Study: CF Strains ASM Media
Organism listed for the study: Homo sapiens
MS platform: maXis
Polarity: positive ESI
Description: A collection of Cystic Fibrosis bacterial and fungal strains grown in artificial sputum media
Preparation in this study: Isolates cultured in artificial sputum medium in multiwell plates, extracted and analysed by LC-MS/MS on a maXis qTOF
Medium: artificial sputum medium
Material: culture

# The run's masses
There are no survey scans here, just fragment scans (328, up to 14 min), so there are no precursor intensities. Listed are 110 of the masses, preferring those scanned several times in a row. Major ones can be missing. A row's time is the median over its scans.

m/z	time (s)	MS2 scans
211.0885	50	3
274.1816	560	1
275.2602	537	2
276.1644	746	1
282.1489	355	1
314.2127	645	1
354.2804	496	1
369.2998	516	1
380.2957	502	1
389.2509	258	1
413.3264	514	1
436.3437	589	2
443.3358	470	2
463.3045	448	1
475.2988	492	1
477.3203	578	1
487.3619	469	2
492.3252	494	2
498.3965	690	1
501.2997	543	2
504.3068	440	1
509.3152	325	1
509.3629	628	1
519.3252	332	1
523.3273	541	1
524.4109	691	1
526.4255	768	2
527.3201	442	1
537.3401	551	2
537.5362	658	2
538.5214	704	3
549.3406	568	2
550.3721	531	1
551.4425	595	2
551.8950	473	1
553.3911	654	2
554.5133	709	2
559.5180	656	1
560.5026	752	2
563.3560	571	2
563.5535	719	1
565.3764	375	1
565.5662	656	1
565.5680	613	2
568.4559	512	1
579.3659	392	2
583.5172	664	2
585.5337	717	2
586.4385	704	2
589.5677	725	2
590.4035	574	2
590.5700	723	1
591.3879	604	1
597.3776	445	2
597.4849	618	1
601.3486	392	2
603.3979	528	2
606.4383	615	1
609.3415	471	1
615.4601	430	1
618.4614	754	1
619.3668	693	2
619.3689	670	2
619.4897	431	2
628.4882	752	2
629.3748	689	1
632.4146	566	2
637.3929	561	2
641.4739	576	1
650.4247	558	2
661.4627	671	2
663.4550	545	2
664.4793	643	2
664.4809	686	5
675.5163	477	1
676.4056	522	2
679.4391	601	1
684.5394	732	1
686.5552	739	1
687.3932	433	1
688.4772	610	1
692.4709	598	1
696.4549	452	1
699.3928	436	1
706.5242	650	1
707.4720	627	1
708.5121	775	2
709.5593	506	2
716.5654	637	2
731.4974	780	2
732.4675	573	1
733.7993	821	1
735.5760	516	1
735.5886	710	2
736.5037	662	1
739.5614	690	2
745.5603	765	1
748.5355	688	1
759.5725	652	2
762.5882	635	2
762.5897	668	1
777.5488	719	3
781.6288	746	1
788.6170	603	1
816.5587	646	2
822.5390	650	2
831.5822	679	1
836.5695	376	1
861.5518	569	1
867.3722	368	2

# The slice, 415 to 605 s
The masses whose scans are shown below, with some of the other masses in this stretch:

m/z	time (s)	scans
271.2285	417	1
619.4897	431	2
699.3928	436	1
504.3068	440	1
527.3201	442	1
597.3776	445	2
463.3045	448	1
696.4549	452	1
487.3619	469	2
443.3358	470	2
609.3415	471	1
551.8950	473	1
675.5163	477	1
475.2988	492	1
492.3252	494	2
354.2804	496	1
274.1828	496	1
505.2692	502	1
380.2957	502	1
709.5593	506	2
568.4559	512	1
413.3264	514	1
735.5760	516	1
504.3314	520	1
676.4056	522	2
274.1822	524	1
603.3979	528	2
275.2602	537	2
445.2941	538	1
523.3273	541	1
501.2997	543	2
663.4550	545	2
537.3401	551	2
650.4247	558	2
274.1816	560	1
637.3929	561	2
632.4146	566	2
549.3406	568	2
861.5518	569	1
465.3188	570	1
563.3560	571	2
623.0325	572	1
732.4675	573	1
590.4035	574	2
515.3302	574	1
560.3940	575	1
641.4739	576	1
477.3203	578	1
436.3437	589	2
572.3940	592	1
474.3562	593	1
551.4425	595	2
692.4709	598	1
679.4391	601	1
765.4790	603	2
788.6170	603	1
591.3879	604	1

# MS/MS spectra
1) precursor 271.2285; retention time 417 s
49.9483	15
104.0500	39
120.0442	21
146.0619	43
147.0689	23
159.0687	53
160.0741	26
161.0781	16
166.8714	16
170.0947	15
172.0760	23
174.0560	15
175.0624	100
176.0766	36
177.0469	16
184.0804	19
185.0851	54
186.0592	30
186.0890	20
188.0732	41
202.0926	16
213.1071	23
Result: Unknown.

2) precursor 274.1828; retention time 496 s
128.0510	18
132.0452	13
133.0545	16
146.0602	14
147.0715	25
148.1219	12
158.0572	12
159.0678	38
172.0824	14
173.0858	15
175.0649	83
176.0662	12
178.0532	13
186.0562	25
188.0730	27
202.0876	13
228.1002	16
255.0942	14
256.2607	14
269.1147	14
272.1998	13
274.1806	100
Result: Ion formula probably C17H24NO2+. This scan alone may not settle the call. Some main peaks are unassigned, so the spectrum may be mixed.

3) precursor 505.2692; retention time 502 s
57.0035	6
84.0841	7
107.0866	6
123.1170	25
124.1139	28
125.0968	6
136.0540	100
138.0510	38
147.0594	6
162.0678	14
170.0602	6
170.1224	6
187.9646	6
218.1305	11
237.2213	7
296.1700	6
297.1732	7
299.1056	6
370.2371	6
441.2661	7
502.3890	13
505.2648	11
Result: Small ions: 123.1170 C9H15+, 107.0866 C8H11+.

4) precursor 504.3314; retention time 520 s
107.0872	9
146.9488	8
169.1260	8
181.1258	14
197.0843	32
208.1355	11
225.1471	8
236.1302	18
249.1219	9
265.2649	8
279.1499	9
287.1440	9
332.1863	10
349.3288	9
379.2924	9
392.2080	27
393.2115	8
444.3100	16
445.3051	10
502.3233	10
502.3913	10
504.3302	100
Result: Precursor loses C2H4O2 to 444.3100.

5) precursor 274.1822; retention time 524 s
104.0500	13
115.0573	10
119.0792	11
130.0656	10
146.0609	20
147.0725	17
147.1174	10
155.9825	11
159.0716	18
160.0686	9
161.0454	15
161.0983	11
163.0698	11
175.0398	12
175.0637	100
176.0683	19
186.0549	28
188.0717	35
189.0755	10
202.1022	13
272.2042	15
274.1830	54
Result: Formula candidates: C17H24NO2+ 0.22. Small ions: 147.1174 C11H15+, 130.0656 C9H8N+, 104.0500 C7H6N+.

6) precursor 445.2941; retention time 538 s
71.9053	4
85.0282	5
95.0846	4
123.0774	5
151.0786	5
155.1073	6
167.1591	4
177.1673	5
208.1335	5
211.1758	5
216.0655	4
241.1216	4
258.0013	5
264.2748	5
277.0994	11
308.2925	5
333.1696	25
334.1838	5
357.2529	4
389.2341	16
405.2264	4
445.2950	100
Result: Ion formula probably C25H42NaO5+. This ion alone may not settle the call.

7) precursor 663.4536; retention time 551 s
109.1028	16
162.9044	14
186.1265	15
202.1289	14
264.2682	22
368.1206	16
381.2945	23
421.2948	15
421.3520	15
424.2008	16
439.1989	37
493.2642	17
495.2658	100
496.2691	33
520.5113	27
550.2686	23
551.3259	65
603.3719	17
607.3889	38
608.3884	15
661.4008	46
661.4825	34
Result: Tentatively Tris(2,4-di-tert-butylphenyl)phosphate, CC(C)(C)c1ccc(OP(=O)(Oc2ccc(C(C)(C)C)cc2C(C)(C)C)Oc2ccc(C(C)(C)C)cc2C(C)(C)C)c(C(C)(C)C)c1 or a related isomer (C42H63O4P, [M+H]+).

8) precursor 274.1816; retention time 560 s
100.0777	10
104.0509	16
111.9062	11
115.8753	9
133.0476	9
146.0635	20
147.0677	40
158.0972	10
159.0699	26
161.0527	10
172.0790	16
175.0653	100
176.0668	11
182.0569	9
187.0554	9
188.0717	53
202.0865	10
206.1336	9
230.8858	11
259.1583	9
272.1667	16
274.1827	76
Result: Likely formula C17H23NO2 ([M+H]+, ion C17H24NO2+).

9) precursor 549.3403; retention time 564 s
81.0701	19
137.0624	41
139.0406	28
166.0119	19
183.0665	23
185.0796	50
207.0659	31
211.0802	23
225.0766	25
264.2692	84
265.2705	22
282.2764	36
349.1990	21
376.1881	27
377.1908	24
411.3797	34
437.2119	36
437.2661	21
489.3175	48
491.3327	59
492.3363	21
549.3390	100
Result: Precursor loses C2H4O2 to 489.3175. Small ions: 81.0701 C6H9+.

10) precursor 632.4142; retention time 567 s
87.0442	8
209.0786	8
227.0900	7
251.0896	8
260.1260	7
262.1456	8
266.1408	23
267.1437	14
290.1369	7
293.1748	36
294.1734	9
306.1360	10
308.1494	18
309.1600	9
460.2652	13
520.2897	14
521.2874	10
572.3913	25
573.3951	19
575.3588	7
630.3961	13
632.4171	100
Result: Precursor loses C2H4O2 to 572.3913. Small ions: 87.0442 C4H7O2+.

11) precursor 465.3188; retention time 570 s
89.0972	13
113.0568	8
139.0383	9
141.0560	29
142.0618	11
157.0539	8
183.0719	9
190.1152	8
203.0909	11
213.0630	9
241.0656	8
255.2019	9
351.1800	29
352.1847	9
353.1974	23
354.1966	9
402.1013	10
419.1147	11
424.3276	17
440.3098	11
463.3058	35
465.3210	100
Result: Small ions: 89.0972 C5H13O+.

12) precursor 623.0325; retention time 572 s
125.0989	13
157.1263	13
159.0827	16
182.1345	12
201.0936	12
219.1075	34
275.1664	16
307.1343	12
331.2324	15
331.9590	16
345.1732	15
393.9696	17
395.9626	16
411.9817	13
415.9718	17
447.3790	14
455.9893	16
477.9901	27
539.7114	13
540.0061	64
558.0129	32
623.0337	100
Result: Unknown.

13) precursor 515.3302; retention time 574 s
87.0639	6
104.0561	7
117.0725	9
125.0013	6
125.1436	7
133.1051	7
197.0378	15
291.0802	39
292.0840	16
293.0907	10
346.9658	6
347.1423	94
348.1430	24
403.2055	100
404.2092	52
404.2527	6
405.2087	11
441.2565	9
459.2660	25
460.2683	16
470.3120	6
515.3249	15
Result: Likely formula C31H47O4P ([M+H]+, ion C31H48O4P+).
Ranked candidates for C31H47O4P [M+H]+:
  CC(=O)CP(=O)(Oc1ccc(C(C)(C)C)cc1C(C)(C)C)Oc1ccc(C(C)(C)C)cc1C(C)(C)C (in silico): 0.06
  CC(C)(C)c1cc2c(c(C(C)(C)C)c1)OP(=O)(O)Oc1c(cc(C(C)(C)C)cc1C(C)(C)C)CCC2: 0.06
  something else: 0.88

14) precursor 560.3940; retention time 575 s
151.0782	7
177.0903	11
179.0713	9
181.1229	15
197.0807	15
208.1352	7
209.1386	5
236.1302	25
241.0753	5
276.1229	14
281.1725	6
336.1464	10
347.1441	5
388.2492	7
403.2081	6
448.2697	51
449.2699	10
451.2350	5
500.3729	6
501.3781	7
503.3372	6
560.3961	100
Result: Ion formula probably C31H55NNaO6+. This scan alone may not settle the call.

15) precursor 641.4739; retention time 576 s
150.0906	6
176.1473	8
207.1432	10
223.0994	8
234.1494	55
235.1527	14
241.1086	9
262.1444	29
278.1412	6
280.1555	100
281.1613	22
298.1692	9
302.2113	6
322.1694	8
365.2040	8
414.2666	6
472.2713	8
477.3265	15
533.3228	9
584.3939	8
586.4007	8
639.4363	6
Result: Formula candidates: C35H65N2O8+ 0.17.

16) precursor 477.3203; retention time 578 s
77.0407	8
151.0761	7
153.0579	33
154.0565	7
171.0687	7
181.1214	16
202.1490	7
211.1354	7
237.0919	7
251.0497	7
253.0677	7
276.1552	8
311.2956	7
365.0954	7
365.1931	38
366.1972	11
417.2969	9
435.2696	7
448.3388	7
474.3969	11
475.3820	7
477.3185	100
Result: Ion formula probably C28H45O6+.

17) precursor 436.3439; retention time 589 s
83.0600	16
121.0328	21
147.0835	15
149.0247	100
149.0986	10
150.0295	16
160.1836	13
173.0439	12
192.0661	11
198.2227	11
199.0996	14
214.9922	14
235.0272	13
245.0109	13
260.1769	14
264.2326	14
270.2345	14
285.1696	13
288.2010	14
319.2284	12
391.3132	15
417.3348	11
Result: Ion formula probably C26H46NO4+.

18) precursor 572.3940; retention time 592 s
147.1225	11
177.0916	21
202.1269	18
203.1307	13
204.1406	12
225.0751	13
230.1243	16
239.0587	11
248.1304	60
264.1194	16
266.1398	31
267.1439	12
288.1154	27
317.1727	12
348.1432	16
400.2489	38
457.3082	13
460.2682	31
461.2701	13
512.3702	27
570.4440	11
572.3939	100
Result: Precursor loses C2H4O2 to 512.3702.

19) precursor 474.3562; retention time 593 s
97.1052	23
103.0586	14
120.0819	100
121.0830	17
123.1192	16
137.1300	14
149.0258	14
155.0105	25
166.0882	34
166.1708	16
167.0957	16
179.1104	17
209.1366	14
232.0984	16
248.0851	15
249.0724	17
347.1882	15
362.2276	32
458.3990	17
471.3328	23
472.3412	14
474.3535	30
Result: Ion formula probably C29H48NO4+. This scan alone may not settle the call.

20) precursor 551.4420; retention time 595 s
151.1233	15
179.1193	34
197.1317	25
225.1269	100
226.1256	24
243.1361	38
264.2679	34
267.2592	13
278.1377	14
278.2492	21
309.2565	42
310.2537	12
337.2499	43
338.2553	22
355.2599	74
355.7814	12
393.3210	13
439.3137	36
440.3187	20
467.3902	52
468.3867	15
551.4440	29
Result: Formula candidates: C32H59N2O5+ 0.40. Small ions: 151.1233 C9H15N2+.

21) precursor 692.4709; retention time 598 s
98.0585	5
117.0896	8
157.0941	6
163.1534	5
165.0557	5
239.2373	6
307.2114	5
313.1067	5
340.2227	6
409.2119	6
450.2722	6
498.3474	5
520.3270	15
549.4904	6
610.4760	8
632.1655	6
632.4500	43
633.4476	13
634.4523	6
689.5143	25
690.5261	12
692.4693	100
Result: Precursor loses C2H4O2 to 632.4500.

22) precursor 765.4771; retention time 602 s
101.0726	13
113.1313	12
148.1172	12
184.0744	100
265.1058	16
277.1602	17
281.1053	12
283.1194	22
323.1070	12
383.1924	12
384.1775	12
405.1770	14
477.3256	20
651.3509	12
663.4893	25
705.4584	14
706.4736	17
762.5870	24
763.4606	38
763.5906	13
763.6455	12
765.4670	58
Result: Precursor loses C2H4O2 to 705.4584. Small ions: 113.1313 C8H17+.

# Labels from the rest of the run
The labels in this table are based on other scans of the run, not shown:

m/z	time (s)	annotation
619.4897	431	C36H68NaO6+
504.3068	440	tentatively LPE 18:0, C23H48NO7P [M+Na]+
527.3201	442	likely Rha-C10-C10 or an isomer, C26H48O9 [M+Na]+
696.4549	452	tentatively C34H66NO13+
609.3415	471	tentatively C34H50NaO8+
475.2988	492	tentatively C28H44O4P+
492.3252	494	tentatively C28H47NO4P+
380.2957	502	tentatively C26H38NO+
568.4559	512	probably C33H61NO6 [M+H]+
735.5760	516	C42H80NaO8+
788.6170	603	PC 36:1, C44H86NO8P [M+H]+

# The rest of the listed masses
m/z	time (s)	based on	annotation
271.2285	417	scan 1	unassigned
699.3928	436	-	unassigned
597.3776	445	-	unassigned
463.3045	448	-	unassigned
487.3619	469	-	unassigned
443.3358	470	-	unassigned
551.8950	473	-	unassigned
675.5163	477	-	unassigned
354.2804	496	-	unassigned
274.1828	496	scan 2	tentatively C17H24NO2+ (the spectrum may be mixed)
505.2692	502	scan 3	unassigned
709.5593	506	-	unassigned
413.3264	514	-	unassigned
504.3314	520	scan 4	unassigned
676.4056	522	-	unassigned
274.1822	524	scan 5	unassigned
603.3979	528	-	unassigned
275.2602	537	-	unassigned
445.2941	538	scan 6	tentatively C25H42NaO5+
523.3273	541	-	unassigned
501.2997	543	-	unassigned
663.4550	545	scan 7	tentatively Tris(2,4-di-tert-butylphenyl)phosphate or an isomer, C42H63O4P [M+H]+, usually a lab contaminant
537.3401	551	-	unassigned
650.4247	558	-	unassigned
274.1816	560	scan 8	probably C17H23NO2 [M+H]+
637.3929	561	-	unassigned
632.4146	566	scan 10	unassigned
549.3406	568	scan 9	unassigned
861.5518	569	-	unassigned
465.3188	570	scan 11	unassigned
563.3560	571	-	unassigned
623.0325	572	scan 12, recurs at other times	unassigned (perhaps background, or a peak's tail)
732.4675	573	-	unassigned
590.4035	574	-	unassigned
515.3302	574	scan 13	probably C31H47O4P [M+H]+
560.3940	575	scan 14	tentatively C31H55NNaO6+
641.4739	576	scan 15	unassigned
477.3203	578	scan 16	tentatively C28H45O6+
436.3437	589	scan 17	tentatively C26H46NO4+
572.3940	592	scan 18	unassigned
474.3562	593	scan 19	tentatively C29H48NO4+
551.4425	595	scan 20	unassigned
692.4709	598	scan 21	unassigned
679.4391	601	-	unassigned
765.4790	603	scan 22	unassigned
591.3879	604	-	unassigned